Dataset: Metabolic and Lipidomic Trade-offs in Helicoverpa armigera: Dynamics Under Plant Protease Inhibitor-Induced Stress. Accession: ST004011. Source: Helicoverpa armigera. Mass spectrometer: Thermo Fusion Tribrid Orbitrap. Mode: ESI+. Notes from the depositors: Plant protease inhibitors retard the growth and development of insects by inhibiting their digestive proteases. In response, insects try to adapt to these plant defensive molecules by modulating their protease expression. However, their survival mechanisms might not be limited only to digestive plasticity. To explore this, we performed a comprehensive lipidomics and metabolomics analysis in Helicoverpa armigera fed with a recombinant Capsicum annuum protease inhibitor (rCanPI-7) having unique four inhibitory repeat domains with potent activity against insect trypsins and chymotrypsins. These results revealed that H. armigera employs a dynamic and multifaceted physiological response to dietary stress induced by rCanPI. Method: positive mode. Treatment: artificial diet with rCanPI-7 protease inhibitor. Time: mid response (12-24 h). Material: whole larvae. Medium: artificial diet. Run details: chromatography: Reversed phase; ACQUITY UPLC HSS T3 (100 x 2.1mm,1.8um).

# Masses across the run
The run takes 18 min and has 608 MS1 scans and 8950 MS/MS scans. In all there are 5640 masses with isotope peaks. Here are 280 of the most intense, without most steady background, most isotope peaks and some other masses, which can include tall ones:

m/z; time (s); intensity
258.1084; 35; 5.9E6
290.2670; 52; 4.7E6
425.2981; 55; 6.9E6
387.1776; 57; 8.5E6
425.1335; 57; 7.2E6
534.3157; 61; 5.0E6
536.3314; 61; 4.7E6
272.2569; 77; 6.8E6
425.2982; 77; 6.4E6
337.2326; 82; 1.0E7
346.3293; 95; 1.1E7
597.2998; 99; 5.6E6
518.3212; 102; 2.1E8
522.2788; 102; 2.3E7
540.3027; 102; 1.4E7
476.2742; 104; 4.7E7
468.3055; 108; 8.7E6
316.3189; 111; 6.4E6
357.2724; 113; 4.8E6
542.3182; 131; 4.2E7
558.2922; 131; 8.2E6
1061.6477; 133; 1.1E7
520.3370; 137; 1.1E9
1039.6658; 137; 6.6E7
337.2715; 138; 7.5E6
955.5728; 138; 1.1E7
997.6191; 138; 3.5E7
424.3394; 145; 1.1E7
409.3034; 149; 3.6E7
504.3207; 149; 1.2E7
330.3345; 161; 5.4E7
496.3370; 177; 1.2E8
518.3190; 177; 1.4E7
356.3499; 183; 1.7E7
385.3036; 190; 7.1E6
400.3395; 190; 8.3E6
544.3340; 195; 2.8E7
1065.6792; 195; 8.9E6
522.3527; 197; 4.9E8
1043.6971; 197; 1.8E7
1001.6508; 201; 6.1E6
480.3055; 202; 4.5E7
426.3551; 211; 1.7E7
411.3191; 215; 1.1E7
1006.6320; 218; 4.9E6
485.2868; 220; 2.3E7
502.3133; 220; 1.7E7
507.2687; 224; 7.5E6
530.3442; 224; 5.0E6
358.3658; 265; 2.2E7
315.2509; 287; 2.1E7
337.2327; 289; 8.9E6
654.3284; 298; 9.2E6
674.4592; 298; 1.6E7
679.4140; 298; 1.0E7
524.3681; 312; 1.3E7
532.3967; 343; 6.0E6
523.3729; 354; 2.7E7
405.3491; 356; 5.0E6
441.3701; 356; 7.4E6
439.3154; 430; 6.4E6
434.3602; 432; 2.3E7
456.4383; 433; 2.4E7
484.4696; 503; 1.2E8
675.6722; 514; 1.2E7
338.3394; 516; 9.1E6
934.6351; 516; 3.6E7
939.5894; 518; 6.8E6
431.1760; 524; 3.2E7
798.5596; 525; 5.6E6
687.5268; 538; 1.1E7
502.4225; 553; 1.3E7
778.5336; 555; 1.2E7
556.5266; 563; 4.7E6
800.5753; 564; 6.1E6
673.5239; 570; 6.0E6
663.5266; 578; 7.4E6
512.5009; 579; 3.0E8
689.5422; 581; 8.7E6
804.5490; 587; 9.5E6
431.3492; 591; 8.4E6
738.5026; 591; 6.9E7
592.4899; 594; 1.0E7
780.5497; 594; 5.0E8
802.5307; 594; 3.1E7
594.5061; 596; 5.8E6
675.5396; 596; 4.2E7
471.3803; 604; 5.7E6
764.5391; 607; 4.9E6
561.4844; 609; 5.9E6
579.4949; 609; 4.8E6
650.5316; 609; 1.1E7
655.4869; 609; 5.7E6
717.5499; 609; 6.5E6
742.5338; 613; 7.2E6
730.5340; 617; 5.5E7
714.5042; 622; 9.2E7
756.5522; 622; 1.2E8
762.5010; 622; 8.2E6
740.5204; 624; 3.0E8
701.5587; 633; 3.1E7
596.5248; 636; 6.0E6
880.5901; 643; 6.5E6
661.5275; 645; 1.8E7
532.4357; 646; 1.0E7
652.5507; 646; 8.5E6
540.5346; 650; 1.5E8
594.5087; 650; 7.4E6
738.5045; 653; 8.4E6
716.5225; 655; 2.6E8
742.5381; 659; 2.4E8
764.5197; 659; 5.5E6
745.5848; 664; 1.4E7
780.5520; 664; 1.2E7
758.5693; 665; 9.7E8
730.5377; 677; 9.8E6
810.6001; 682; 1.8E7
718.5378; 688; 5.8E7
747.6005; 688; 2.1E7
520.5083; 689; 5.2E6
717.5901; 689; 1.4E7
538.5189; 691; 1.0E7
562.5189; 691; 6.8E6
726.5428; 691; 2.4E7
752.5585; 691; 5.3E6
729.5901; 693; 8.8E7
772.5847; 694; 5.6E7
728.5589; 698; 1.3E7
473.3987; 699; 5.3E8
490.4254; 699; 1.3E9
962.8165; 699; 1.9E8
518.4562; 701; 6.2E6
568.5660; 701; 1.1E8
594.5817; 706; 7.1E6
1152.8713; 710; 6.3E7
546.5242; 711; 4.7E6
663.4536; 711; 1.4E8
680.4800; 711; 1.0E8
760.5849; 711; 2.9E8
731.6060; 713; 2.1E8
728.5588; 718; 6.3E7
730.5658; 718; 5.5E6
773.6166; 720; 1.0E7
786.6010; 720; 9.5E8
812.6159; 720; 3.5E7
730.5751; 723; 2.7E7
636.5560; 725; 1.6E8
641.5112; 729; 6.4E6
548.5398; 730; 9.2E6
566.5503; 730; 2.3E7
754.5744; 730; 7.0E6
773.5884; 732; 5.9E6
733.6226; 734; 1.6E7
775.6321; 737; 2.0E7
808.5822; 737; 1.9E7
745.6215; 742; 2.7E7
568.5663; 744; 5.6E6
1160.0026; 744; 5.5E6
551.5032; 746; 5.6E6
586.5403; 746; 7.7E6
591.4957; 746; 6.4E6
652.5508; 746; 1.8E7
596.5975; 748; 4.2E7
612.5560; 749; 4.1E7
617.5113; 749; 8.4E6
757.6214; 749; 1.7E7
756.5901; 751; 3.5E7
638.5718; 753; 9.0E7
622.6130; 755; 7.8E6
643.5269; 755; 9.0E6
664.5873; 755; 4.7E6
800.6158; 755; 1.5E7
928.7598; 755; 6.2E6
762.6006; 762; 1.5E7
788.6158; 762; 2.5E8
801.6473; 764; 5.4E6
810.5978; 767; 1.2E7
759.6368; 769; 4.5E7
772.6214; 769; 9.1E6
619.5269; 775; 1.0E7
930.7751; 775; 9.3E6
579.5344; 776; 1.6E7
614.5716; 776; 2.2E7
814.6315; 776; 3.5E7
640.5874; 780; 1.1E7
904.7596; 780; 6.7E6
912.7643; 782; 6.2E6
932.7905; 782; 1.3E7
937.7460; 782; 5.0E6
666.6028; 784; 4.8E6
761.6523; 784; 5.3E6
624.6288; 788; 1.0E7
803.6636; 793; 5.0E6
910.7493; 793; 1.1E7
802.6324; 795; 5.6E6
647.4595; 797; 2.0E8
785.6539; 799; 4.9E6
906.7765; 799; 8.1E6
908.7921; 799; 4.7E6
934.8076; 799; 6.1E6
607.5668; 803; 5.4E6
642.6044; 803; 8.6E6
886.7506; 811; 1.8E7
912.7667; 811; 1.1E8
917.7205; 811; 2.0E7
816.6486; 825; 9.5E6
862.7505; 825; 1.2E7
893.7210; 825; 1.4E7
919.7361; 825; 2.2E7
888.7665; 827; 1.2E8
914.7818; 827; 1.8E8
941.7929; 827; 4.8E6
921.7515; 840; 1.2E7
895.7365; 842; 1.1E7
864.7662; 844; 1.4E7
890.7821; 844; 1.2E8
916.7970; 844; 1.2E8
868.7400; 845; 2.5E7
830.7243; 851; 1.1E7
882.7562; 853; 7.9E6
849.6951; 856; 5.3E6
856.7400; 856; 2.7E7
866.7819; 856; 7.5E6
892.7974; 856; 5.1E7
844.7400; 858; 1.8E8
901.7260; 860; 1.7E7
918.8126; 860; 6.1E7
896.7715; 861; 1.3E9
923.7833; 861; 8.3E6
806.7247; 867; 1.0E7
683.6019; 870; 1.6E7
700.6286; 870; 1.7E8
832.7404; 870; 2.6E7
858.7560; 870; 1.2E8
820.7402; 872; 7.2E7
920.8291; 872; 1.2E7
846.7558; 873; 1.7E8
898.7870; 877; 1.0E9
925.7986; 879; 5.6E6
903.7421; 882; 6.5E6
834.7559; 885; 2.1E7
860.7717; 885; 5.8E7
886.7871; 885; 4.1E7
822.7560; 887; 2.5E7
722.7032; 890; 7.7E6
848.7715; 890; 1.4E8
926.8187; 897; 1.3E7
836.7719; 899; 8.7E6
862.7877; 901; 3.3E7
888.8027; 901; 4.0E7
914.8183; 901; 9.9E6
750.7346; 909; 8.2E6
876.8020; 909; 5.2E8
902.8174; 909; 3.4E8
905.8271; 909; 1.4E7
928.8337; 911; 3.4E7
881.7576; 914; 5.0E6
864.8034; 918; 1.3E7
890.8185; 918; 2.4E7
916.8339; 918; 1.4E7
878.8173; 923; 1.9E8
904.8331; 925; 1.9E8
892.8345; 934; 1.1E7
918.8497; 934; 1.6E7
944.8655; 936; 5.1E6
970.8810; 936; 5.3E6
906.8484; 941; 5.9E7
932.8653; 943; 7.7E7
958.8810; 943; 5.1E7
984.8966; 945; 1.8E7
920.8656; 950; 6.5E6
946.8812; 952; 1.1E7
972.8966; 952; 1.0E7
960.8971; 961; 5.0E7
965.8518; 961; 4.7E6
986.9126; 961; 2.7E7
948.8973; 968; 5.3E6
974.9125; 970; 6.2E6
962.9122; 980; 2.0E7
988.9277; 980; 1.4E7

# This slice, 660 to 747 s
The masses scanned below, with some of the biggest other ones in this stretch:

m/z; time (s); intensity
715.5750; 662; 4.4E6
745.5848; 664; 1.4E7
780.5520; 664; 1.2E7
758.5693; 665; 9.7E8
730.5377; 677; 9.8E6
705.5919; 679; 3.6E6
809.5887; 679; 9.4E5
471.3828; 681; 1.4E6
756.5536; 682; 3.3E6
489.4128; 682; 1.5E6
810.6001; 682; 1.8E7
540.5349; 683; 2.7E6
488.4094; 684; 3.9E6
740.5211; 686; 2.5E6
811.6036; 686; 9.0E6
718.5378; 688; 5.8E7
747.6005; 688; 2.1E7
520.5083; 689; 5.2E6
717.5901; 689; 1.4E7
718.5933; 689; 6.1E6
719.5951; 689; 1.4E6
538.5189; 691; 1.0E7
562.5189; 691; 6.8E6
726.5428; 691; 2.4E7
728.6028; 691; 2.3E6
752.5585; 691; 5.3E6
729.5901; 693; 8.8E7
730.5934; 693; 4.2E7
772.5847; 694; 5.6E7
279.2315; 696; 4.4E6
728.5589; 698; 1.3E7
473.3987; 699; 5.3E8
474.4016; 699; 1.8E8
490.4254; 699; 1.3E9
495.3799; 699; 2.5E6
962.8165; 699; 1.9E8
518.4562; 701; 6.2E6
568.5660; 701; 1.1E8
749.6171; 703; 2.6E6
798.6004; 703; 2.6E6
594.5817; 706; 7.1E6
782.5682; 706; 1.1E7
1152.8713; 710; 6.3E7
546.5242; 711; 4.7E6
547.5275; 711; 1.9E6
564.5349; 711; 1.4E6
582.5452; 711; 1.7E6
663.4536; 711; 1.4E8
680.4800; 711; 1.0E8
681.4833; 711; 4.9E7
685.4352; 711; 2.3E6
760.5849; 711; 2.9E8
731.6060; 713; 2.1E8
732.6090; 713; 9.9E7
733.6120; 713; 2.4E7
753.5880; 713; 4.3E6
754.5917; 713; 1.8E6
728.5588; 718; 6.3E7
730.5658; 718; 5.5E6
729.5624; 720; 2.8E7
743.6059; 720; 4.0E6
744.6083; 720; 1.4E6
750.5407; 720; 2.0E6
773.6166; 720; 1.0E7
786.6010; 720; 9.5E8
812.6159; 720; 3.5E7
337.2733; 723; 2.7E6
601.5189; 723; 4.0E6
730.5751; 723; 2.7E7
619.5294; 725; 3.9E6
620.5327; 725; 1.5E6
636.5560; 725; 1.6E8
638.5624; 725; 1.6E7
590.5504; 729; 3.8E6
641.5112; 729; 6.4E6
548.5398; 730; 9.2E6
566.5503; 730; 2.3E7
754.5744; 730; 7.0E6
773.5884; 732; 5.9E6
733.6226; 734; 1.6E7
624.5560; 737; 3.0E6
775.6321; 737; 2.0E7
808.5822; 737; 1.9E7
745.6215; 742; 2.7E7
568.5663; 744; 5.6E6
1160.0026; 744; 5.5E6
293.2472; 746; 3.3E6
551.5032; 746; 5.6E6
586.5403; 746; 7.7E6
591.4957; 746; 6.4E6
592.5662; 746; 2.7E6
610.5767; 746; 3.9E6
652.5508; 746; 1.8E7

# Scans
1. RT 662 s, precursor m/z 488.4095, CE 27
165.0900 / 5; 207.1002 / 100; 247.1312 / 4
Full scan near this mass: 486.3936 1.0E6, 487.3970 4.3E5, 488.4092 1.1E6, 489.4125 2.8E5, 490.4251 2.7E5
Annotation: Likely formula C31H50O3 ([M+NH4]+, ion C31H54NO3+). Estimated probability 0.97. Class: Prenol lipids.
Assigned peaks: m/z 165.0900 C10H13O2+; m/z 207.1002 C12H15O3+; m/z 247.1312 C15H19O3+
Chance of each structure for C31H50O3 [M+NH4]+: C=C(C)CCCC(C)CCCC(C)CCCC1(C)CCc2c(C)c(OC(C)=O)c(C)c(C)c2O1 0.51; CCCCCCCCCCCCCC=CCC1(C)CCc2c(C)c(OC(C)=O)c(C)c(C)c2O1 0.07; not listed 0.42

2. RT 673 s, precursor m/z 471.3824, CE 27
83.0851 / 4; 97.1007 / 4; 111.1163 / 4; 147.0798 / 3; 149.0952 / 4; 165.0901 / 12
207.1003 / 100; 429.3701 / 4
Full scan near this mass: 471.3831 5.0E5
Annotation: Comes out with scan 1, and together they fit one molecule, C31H50O3, as [M+NH4]+ there and [M+H]+ here. So this ion is probably C31H51O3+.
Assigned peaks: m/z 97.1007 C7H13+; m/z 149.0952 C10H13O+; m/z 165.0901 C10H13O2+; m/z 207.1003 C12H15O3+; m/z 429.3701 C29H49O2+
Chance of each structure for C31H50O3 [M+H]+: CCCCCCCCCCCCCC=CCC1(C)CCc2c(C)c(OC(C)=O)c(C)c(C)c2O1 0.10; CC(=O)Oc1c(C)c(C)c2c(c1C)CCC(C)(C=CCC(C)CCCC(C)CCCC(C)C)O2 (in silico) 0.08; not listed 0.82

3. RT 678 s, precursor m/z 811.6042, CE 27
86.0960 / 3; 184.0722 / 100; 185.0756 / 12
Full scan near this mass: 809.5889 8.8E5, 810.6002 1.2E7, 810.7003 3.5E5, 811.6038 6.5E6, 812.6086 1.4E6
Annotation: [M+H]+ of PC 38:4, C46H84NO8P. What was isolated is the M+1 isotope of that ion. Estimated probability 0.91.

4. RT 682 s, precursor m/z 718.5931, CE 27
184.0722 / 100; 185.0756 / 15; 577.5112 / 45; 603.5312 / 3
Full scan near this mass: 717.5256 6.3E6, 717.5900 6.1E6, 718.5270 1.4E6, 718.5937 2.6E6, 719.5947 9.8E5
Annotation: [M+H]+ of SM 35:1;O2, C40H81N2O6P. What was isolated is the M+1 isotope of that ion. Estimated probability 0.93.

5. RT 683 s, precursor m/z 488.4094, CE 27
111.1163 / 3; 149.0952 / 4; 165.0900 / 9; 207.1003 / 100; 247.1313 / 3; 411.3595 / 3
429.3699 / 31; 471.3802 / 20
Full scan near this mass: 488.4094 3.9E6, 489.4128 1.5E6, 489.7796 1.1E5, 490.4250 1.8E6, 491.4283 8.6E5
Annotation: [M+NH4]+ of C31H50O3; a weak lead is C=C(C)CCCC(C)CCCC(C)CCCC1(C)CCc2c(C)c(OC(C)=O)c(C)c(C)c2O1 or something close to it. Estimated probability 0.51. Class: Prenol lipids.
Assigned peaks: m/z 165.0900 C10H13O2+; m/z 207.1003 C12H15O3+; m/z 429.3699 C29H49O2+; m/z 471.3802 C31H51O3+

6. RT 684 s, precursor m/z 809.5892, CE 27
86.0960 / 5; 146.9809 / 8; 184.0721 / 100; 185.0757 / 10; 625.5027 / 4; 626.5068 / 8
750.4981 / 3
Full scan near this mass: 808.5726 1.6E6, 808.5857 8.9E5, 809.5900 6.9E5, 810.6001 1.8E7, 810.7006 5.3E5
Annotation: A weak lead: PC 38:5, C46H82NO8P, [M+H]+. What was isolated is the M+1 isotope of that ion. Estimated probability 0.52.

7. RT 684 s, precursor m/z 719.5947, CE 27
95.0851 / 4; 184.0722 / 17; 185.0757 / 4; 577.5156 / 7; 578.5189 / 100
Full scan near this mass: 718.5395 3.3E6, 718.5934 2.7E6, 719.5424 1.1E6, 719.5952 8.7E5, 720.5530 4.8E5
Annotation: Probably SM 35:1;O2, C40H81N2O6P, as [M+H]+. What was isolated is the M+2 isotope of that ion. Estimated probability 0.81. The spectrum may be mixed.

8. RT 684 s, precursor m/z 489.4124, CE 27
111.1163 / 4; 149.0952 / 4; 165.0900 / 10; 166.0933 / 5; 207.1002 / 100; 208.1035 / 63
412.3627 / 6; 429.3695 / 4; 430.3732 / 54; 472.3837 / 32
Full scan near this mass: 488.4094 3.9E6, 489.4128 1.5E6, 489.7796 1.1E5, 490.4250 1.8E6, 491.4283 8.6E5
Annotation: Likely formula C31H50O3 ([M+NH4]+, ion C31H54NO3+). Estimated probability 0.92. Class: Prenol lipids. What was isolated is the M+1 isotope of that ion.

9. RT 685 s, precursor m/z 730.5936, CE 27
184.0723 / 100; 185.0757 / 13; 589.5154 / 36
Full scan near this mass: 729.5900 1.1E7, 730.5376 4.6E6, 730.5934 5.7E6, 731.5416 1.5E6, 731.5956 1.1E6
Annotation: Probably SM 36:2;O2, C41H81N2O6P, as [M+H]+. What was isolated is the M+1 isotope of that ion. Estimated probability 0.89.

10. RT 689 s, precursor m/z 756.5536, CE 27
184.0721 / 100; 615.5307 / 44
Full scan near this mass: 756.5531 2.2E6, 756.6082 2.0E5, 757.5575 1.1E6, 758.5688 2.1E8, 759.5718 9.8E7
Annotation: Ion formula C42H79NO8P+; adduct and structure open. Estimated probability 0.94. Class: Glycerophospholipids. A better scan would help confirm this.
Assigned peaks: m/z 184.0721 C5H15NO4P+; m/z 615.5307 C40H71O4+

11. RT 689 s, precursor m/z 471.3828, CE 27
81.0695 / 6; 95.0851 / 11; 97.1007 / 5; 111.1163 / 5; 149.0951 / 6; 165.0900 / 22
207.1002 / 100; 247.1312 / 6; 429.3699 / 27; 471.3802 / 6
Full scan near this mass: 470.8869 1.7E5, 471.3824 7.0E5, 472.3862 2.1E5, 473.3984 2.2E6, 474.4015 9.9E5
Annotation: Comes out with scan 5, and together they fit one molecule, C31H50O3, as [M+NH4]+ there and [M+H]+ here. That would make the ion C31H51O3+.
Assigned peaks: m/z 81.0695 C6H9+; m/z 95.0851 C7H11+; m/z 97.1007 C7H13+; m/z 111.1163 C8H15+; m/z 149.0951 C10H13O+; m/z 165.0900 C10H13O2+; m/z 207.1002 C12H15O3+; m/z 247.1312 C15H19O3+; m/z 429.3699 C29H49O2+; m/z 471.3802 C31H51O3+ (precursor)
Chance of each structure for C31H50O3 [M+H]+: CCCCCCCCCCCCCC=CCC1(C)CCc2c(C)c(OC(C)=O)c(C)c(C)c2O1 0.10; CC(=O)Oc1c(C)c(C)c2c(c1C)CCC(C)(C=CCC(C)CCCC(C)CCCC(C)C)O2 (in silico) 0.08; not listed 0.82

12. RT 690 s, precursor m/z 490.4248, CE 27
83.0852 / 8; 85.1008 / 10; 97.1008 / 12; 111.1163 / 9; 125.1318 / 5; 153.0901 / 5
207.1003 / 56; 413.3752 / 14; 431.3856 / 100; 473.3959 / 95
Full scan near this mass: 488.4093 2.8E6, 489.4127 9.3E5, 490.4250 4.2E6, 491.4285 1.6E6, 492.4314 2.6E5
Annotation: Likely alpha-TOCHOPHERYL ACETATE, CC(=O)Oc1c(C)c(C)c2c(c1C)CCC(C)(CCCC(C)CCCC(C)CCCC(C)C)O2 or a close isomer (C31H52O3, [M+NH4]+). Estimated probability 0.82. Class: Prenol lipids.
Assigned peaks: m/z 83.0852 C6H11+; m/z 85.1008 C6H13+; m/z 97.1008 C7H13+; m/z 111.1163 C8H15+; m/z 125.1318 C9H17+; m/z 153.0901 C9H13O2+; m/z 207.1003 C12H15O3+; m/z 413.3752 C29H49O+; m/z 431.3856 C29H51O2+; m/z 473.3959 C31H53O3+
Chance of each structure for C31H52O3 [M+NH4]+: alpha-TOCHOPHERYL ACETATE, CC(=O)Oc1c(C)c(C)c2c(c1C)CCC(C)(CCCC(C)CCCC(C)CCCC(C)C)O2 0.26; CC(=O)Oc1c(C)c(C)c2c(c1C)C(C)C(C)(CCCC(C)CCCC(C)CCCC(C)C)O2 0.15; CC(=O)Oc1c(C)c(C)c2c(c1C)C(CCC(C)CCCC(C)CCCC(C)C)C(C)(C)CO2 0.12; CCCCCCCCCCCCCCCCC1(C)CCc2c(C)c(OC(C)=O)c(C)c(C)c2O1 0.08; CC(=O)Oc1c(C)c(C)c2c(c1C)CCC(C)(CCCCC(C)CCCC(C)CCC(C)C)O2 0.05; not listed 0.34

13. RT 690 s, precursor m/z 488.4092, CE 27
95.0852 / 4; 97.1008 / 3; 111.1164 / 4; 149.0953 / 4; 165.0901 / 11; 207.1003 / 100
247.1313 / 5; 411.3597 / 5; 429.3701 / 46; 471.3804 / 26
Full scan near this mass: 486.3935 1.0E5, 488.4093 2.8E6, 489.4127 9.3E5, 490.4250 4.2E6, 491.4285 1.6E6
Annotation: [M+NH4]+ of C31H50O3; a weak lead is C=C(C)CCCC(C)CCCC(C)CCCC1(C)CCc2c(C)c(OC(C)=O)c(C)c(C)c2O1 or something close to it. Estimated probability 0.50. Class: Prenol lipids.
Assigned peaks: m/z 95.0852 C7H11+; m/z 149.0953 C10H13O+; m/z 165.0901 C10H13O2+; m/z 207.1003 C12H15O3+; m/z 247.1313 C15H19O3+; m/z 411.3597 C29H47O+; m/z 429.3701 C29H49O2+; m/z 471.3804 C31H51O3+

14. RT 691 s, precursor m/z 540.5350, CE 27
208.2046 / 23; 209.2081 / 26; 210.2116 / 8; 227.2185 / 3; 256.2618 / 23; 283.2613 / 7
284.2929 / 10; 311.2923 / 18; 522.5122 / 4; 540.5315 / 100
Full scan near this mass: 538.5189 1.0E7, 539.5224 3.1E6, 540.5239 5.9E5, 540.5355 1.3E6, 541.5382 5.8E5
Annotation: Ion formula probably C34H70NO3+. A better scan would help confirm this. Estimated probability 0.76.
Assigned peaks: m/z 208.2046 C14H26N+; m/z 256.2618 C16H34NO+; m/z 283.2613 C18H35O2+; m/z 284.2929 C18H38NO+; m/z 311.2923 C20H39O2+; m/z 540.5315 C34H70NO3+ (precursor)

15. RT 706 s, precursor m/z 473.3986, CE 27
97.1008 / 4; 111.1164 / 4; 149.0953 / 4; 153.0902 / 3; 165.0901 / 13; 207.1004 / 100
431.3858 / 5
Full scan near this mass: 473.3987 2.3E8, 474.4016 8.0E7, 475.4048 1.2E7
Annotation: This mass peaks at the same time as that of scan 12, and together they fit one molecule, C31H52O3, as [M+NH4]+ there and [M+H]+ here. Likely alpha-TOCHOPHERYL ACETATE, CC(=O)Oc1c(C)c(C)c2c(c1C)CCC(C)(CCCC(C)CCCC(C)CCCC(C)C)O2 or a close isomer (C31H52O3, [M+H]+). Estimated probability 0.70. Class: Prenol lipids.
Assigned peaks: m/z 97.1008 C7H13+; m/z 149.0953 C10H13O+; m/z 165.0901 C10H13O2+; m/z 207.1004 C12H15O3+; m/z 431.3858 C29H51O2+

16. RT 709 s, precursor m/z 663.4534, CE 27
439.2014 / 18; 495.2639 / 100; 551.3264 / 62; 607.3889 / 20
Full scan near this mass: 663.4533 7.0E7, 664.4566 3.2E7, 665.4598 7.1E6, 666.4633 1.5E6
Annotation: Likely Tris(2,4-di-tert-butylphenyl)phosphate, CC(C)(C)c1ccc(OP(=O)(Oc2ccc(C(C)(C)C)cc2C(C)(C)C)Oc2ccc(C(C)(C)C)cc2C(C)(C)C)c(C(C)(C)C)c1 (C42H63O4P, [M+H]+). A better scan would help confirm this. Estimated probability 0.74.
Assigned peaks: m/z 439.2014 C26H32O4P+; m/z 495.2639 C30H40O4P+; m/z 551.3264 C34H48O4P+; m/z 607.3889 C38H56O4P+
Chance of each structure for C42H63O4P [M+H]+: Tris(2,4-di-tert-butylphenyl)phosphate, CC(C)(C)c1ccc(OP(=O)(Oc2ccc(C(C)(C)C)cc2C(C)(C)C)Oc2ccc(C(C)(C)C)cc2C(C)(C)C)c(C(C)(C)C)c1 0.74; tris(3,5-ditert-butylphenyl) phosphate, CC(C)(C)c1cc(OP(=O)(Oc2cc(C(C)(C)C)cc(C(C)(C)C)c2)Oc2cc(C(C)(C)C)cc(C(C)(C)C)c2)cc(C(C)(C)C)c1 0.04; not listed 0.22

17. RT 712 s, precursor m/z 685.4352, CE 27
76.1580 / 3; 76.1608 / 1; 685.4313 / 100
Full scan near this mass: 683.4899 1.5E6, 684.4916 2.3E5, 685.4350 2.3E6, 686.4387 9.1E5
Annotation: Appears at about the same time as scan 16, and the two masses fit one molecule, C42H63O4P, as [M+H]+ there and [M+Na]+ here. The ion is then C42H63NaO4P+.

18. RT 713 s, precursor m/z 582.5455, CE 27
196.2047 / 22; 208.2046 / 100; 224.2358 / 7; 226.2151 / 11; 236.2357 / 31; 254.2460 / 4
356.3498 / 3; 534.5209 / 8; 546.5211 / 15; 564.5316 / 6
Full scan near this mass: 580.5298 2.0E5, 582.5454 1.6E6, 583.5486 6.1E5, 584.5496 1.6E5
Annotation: A weak lead: Cer 36:1;O3, C36H71NO4, [M+H]+. Estimated probability 0.68.
Assigned peaks: m/z 196.2047 C13H26N+; m/z 208.2046 C14H26N+; m/z 224.2358 C15H30N+; m/z 226.2151 C14H28NO+; m/z 236.2357 C16H30N+; m/z 534.5209 C35H68NO2+; m/z 546.5211 C36H68NO2+; m/z 564.5316 C36H70NO3+

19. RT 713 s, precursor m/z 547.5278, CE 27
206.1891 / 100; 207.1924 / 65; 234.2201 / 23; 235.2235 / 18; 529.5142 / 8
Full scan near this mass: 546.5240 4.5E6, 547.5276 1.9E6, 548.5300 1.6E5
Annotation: A weak lead: Cer 36:2;O2, C36H69NO3, [M+H-H2O]+. What was isolated is the M+1 isotope of that ion. Estimated probability 0.67.

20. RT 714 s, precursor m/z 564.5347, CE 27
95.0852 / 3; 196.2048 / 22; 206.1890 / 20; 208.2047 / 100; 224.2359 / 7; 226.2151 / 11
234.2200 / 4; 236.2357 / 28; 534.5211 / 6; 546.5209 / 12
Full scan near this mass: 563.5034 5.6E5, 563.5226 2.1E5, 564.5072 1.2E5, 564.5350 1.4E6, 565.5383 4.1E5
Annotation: Appears at about the same time as scan 18, and the two masses fit one molecule, C36H71NO4, as [M+H]+ there and [M+H-H2O]+ here. From this scan alone: Probably Cer 36:2;O2, C36H69NO3, as [M+H]+. Estimated probability 0.72.
Assigned peaks: m/z 196.2048 C13H26N+; m/z 206.1890 C14H24N+; m/z 208.2047 C14H26N+; m/z 224.2359 C15H30N+; m/z 226.2151 C14H28NO+; m/z 236.2357 C16H30N+; m/z 534.5211 C35H68NO2+; m/z 546.5209 C36H68NO2+

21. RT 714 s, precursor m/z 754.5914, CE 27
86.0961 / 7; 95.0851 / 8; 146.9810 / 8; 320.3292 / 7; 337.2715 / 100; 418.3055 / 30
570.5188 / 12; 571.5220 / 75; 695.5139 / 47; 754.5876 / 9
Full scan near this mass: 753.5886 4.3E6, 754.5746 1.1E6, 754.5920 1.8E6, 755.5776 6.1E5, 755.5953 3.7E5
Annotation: Probably SM 36:1;O2, C41H83N2O6P, as [M+Na]+. What was isolated is the M+1 isotope of that ion. Estimated probability 0.90.

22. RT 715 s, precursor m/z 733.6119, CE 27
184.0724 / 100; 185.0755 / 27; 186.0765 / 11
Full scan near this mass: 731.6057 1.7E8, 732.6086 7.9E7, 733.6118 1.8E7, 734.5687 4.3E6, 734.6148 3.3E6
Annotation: Ion formula probably C41H84N2O6P+. Estimated probability 0.86. Class: Sphingolipids. What was isolated is the M+2 isotope of that ion.

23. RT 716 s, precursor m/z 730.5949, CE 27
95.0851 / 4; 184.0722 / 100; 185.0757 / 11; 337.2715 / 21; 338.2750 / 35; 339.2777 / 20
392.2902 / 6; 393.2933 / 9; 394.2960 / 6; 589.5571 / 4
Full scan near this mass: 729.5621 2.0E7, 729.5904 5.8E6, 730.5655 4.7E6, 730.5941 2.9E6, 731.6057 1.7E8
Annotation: Probably SM 36:2;O2, C41H81N2O6P, as [M+H]+. What was isolated is the M+1 isotope of that ion. Estimated probability 0.74. The spectrum may be mixed.

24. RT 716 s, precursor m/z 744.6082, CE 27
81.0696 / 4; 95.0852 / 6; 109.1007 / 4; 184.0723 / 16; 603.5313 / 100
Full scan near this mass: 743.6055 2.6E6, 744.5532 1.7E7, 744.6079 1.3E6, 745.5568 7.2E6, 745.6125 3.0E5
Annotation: Ion formula C42H84N2O6P+; adduct and structure open. What was isolated is the M+1 isotope of that ion. The spectrum may be mixed.

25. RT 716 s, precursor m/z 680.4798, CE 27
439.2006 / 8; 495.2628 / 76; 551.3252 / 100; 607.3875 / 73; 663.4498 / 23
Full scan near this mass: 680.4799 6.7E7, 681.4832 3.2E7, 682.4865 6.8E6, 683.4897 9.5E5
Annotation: Appears at about the same time as scan 16, and together they fit one molecule, C42H63O4P, as [M+H]+ there and [M+NH4]+ here. Likely Tris(2,4-di-tert-butylphenyl)phosphate, CC(C)(C)c1ccc(OP(=O)(Oc2ccc(C(C)(C)C)cc2C(C)(C)C)Oc2ccc(C(C)(C)C)cc2C(C)(C)C)c(C(C)(C)C)c1 or a close isomer (C42H63O4P, [M+NH4]+). Estimated probability 0.75. Class: Organic phosphoric acids and derivatives.
Assigned peaks: m/z 439.2006 C26H32O4P+; m/z 495.2628 C30H40O4P+; m/z 551.3252 C34H48O4P+; m/z 607.3875 C38H56O4P+; m/z 663.4498 C42H64O4P+
Chance of each structure for C42H63O4P [M+NH4]+: Tris(2,4-di-tert-butylphenyl)phosphate, CC(C)(C)c1ccc(OP(=O)(Oc2ccc(C(C)(C)C)cc2C(C)(C)C)Oc2ccc(C(C)(C)C)cc2C(C)(C)C)c(C(C)(C)C)c1 0.35; tris(3,5-ditert-butylphenyl) phosphate, CC(C)(C)c1cc(OP(=O)(Oc2cc(C(C)(C)C)cc(C(C)(C)C)c2)Oc2cc(C(C)(C)C)cc(C(C)(C)C)c2)cc(C(C)(C)C)c1 0.04; not listed 0.61

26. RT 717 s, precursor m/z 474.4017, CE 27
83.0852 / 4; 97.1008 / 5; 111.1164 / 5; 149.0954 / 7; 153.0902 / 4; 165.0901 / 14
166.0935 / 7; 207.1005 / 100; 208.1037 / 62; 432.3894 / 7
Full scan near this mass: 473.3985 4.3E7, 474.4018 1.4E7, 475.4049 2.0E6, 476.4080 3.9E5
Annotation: [M+H]+ of C31H52O3; a weak lead is alpha-TOCHOPHERYL ACETATE, CC(=O)Oc1c(C)c(C)c2c(c1C)CCC(C)(CCCC(C)CCCC(C)CCCC(C)C)O2 or something close to it. Estimated probability 0.66. Class: Prenol lipids. What was isolated is the M+1 isotope of that ion.

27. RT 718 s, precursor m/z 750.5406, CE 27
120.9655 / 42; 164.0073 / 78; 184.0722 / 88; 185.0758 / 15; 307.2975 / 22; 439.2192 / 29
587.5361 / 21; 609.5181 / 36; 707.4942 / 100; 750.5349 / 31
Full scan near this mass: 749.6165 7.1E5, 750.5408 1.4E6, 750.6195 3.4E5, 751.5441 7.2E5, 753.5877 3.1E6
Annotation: Ion formula probably C41H78NNaO7P+. Estimated probability 0.79. Class: Glycerophospholipids. A better scan would help confirm this.
Assigned peaks: m/z 164.0073 C2H8NNaO4P+; m/z 439.2192 C21H37NaO6P+; m/z 609.5181 C39H70NaO3+; m/z 707.4942 C39H73NaO7P+; m/z 750.5349 C41H78NNaO7P+ (precursor)

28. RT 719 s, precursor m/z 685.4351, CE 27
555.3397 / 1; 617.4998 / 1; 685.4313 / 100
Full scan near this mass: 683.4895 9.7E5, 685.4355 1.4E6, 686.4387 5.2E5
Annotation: Elutes with scan 16, and together they fit one molecule, C42H63O4P, as [M+H]+ there and [M+Na]+ here. The ion is then C42H63NaO4P+.

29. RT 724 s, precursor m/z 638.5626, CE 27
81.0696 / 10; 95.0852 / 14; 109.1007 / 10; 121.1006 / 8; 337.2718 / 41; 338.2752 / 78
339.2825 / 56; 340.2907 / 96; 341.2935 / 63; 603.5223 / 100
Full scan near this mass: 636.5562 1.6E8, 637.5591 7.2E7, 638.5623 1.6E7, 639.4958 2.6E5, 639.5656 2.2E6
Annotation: Ion formula probably C39H74NO5+. What was isolated is the M+2 isotope of that ion.

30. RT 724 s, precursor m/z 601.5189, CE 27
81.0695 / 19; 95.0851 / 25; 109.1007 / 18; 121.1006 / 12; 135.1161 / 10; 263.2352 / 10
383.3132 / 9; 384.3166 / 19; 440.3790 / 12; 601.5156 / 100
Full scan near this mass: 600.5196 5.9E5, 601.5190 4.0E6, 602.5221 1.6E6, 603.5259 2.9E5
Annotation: Likely formula C39H70O5 ([M+H-H2O]+, ion C39H69O4+). Estimated probability 0.72.
Assigned peaks: m/z 81.0695 C6H9+; m/z 95.0851 C7H11+; m/z 109.1007 C8H13+; m/z 121.1006 C9H13+; m/z 135.1161 C10H15+; m/z 263.2352 C18H31O+; m/z 383.3132 C23H43O4+; m/z 601.5156 C39H69O4+ (precursor)

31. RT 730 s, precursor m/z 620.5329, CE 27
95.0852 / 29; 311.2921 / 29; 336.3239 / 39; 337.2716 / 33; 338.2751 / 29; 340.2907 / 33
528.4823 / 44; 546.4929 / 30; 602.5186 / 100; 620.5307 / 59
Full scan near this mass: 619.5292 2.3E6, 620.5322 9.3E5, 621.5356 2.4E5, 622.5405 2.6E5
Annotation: Ion formula probably C39H71O5+.

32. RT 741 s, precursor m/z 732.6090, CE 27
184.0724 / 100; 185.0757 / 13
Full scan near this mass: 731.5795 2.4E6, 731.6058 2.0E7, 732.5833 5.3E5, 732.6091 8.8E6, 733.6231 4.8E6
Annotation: Ion formula probably C41H84N2O6P+. What was isolated is the M+1 isotope of that ion. Estimated probability 0.87.

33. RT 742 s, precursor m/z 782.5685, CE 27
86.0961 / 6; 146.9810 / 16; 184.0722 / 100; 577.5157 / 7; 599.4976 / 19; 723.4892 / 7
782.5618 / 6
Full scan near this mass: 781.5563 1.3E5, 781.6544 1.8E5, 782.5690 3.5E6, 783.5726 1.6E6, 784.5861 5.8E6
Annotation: Ion formula probably C42H82NNaO8P+. Estimated probability 0.64. Class: Glycerophospholipids.
Assigned peaks: m/z 86.0961 C5H12N+; m/z 146.9810 C2H5NaO4P+; m/z 723.4892 C39H73NaO8P+; m/z 782.5618 C42H82NNaO8P+ (precursor)

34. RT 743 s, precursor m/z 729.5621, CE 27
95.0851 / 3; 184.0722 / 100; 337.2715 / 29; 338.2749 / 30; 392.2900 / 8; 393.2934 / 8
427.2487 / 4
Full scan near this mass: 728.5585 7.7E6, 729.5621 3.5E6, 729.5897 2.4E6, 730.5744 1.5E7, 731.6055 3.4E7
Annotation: Probably PE O-36:3, C41H78NO7P, as [M+H]+. What was isolated is the M+1 isotope of that ion. Estimated probability 0.88.

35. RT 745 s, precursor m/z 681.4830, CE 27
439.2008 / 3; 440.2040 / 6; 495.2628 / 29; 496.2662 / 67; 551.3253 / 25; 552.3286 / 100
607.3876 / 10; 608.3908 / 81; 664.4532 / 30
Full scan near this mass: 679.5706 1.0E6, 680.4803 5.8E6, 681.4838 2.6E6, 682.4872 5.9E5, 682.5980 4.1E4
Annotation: Ion formula probably C42H67NO4P+. Estimated probability 0.89. Class: Organic phosphoric acids and derivatives. What was isolated is the M+1 isotope of that ion.

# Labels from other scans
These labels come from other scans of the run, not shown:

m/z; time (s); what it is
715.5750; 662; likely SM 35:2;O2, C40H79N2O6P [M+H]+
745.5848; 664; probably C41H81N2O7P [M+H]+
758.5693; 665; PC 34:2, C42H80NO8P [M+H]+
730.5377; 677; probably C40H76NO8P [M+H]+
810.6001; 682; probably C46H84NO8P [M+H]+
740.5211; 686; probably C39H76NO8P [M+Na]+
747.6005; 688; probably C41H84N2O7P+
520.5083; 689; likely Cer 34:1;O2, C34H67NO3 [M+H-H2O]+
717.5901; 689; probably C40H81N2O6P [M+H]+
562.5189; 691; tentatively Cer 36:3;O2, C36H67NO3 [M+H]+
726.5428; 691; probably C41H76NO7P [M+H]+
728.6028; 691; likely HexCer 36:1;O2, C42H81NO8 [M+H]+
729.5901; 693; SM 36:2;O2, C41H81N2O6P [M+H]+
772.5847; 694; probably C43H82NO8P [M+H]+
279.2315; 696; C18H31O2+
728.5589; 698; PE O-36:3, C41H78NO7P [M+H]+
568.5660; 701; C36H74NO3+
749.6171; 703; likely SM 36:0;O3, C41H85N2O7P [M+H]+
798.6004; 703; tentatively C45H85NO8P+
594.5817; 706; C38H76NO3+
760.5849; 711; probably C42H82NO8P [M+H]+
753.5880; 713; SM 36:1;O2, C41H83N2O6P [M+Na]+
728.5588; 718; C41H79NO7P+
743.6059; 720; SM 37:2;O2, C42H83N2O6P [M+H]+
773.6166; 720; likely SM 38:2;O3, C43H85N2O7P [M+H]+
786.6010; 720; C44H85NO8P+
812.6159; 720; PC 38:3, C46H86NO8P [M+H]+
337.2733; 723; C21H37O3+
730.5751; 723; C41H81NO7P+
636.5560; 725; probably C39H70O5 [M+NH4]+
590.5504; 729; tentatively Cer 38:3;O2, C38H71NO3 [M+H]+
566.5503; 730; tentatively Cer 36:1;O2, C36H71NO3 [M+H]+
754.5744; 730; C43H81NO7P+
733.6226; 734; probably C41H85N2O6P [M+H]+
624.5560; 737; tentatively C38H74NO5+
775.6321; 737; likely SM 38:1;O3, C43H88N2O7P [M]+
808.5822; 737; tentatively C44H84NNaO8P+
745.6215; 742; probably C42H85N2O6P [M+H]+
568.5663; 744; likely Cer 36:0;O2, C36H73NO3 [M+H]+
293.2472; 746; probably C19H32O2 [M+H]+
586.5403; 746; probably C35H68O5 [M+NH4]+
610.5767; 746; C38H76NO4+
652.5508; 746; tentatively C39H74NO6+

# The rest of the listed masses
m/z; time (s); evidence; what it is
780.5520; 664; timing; probably [M+Na]+ of the molecule that gives 758.5693 (PC 34:2)
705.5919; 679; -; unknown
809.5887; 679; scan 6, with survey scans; probably an isotope peak of 808.5862
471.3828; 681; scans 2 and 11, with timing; probably [M+H]+ of the molecule that gives 488.4094 (C31H50O3)
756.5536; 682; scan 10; probably C42H79NO8P+
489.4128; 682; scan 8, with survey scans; probably an isotope peak of 488.4094
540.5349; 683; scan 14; tentatively C34H70NO3+
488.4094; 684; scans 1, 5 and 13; tentatively C=C(C)CCCC(C)CCCC(C)CCCC1(C)CCc2c(C)c(OC(C)=O)c(C)c(C)c2O1 or an isomer, C31H50O3 [M+NH4]+
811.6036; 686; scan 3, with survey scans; probably an isotope peak of 810.6001
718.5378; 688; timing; probably [M+H]+ of the molecule that gives 740.5211 (C39H76NO8P)
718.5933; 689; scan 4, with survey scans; probably an isotope peak of 717.5901
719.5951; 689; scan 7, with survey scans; probably an isotope peak of 717.5901
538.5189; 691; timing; probably [M+H]+ of the molecule that gives 520.5083 (likely Cer 34:1;O2)
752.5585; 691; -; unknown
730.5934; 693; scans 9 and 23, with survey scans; probably an isotope peak of 729.5901
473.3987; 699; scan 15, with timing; probably [M+H]+ of the molecule that gives 490.4254 (likely alpha-TOCHOPHERYL ACETATE or an isomer)
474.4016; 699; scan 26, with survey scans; probably an isotope peak of 473.3987
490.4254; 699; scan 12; likely alpha-TOCHOPHERYL ACETATE or an isomer, C31H52O3 [M+NH4]+
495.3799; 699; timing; probably [M+Na]+ of the molecule that gives 490.4254 (likely alpha-TOCHOPHERYL ACETATE or an isomer)
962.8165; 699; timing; probably [2M+NH4]+ of the molecule that gives 490.4254 (likely alpha-TOCHOPHERYL ACETATE or an isomer)
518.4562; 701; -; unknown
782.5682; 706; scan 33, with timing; probably [M+Na]+ of the molecule that gives 760.5849 (C42H82NO8P)
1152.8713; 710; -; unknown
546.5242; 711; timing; probably [M+H-H2O]+ of the molecule that gives 564.5349 (likely Cer 36:2;O2)
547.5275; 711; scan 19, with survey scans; probably an isotope peak of 546.5242
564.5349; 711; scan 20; likely Cer 36:2;O2, C36H69NO3 [M+H]+
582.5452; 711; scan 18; tentatively Cer 36:1;O3, C36H71NO4 [M+H]+
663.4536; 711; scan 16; likely Tris(2,4-di-tert-butylphenyl)phosphate, C42H63O4P [M+H]+, usually a lab contaminant
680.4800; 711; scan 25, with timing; probably [M+NH4]+ of the molecule that gives 663.4536 (likely Tris(2,4-di-tert-butylphenyl)phosphate), usually a lab contaminant
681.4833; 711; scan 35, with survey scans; probably an isotope peak of 680.4800
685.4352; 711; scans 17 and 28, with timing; probably [M+Na]+ of the molecule that gives 663.4536 (likely Tris(2,4-di-tert-butylphenyl)phosphate), usually a lab contaminant
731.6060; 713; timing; probably [M+H]+ of the molecule that gives 753.5880 (SM 36:1;O2)
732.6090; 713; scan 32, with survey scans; probably an isotope peak of 731.6060
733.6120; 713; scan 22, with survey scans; probably an isotope peak of 731.6060
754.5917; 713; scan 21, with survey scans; probably an isotope peak of 753.5880
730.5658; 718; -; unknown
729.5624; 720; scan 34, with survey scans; probably an isotope peak of 728.5588
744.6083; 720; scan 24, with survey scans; probably an isotope peak of 743.6059
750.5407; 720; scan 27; tentatively C41H78NNaO7P+
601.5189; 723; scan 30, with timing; probably [M+H-H2O]+ of the molecule that gives 636.5560 (C39H70O5)
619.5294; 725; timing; probably [M+H]+ of the molecule that gives 636.5560 (C39H70O5)
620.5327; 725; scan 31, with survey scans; probably an isotope peak of 619.5294
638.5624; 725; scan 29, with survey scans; probably an isotope peak of 636.5560
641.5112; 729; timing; probably [M+Na]+ of the molecule that gives 636.5560 (C39H70O5)
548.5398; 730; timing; probably [M+H-H2O]+ of the molecule that gives 566.5503 (tentatively Cer 36:1;O2)
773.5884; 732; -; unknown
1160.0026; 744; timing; probably [2M+Na]+ of the molecule that gives 586.5403 (C35H68O5)
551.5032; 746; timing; probably [M+H-H2O]+ of the molecule that gives 586.5403 (C35H68O5)
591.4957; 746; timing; probably [M+Na]+ of the molecule that gives 586.5403 (C35H68O5)
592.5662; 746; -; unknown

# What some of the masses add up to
- At 665 s, 2 masses probably come from one molecule, PC 34:2 (C42H80NO8P): 758.5693 [M+H]+ and 780.5520 [M+Na]+.
- At 684 s, 2 masses probably come from one molecule, tentatively C=C(C)CCCC(C)CCCC(C)CCCC1(C)CCc2c(C)c(OC(C)=O)c(C)c(C)c2O1 or an isomer (C31H50O3): 488.4094 [M+NH4]+ and 471.3828 [M+H]+.
- At 686 s, 2 masses probably come from one molecule, C39H76NO8P: 740.5211 [M+Na]+ and 718.5378 [M+H]+.
- At 689 s, 2 masses probably come from one molecule, likely Cer 34:1;O2 (C34H67NO3): 520.5083 [M+H-H2O]+ and 538.5189 [M+H]+.
- At 699 s, 4 masses probably come from one molecule, likely alpha-TOCHOPHERYL ACETATE or an isomer (C31H52O3): 490.4254 [M+NH4]+, 473.3987 [M+H]+, 495.3799 [M+Na]+ and 962.8165 [2M+NH4]+.
- At 711 s, 3 masses probably come from one molecule, likely Tris(2,4-di-tert-butylphenyl)phosphate (C42H63O4P), usually a lab contaminant: 663.4536 [M+H]+, 685.4352 [M+Na]+ and 680.4800 [M+NH4]+.
- At 711 s, 2 masses probably come from one molecule, likely Cer 36:2;O2 (C36H69NO3): 564.5349 [M+H]+ and 546.5242 [M+H-H2O]+.
- At 711 s, 2 masses probably come from one molecule, C42H82NO8P: 760.5849 [M+H]+ and 782.5682 [M+Na]+.
- At 713 s, 2 masses probably come from one molecule, SM 36:1;O2 (C41H83N2O6P): 753.5880 [M+Na]+ and 731.6060 [M+H]+.
- At 725 s, 4 masses probably come from one molecule, C39H70O5: 636.5560 [M+NH4]+, 619.5294 [M+H]+, 641.5112 [M+Na]+ and 601.5189 [M+H-H2O]+.
- At 730 s, 2 masses probably come from one molecule, tentatively Cer 36:1;O2 (C36H71NO3): 566.5503 [M+H]+ and 548.5398 [M+H-H2O]+.
- At 746 s, 4 masses probably come from one molecule, C35H68O5: 586.5403 [M+NH4]+, 591.4957 [M+Na]+, 551.5032 [M+H-H2O]+ and 1160.0026 [2M+Na]+.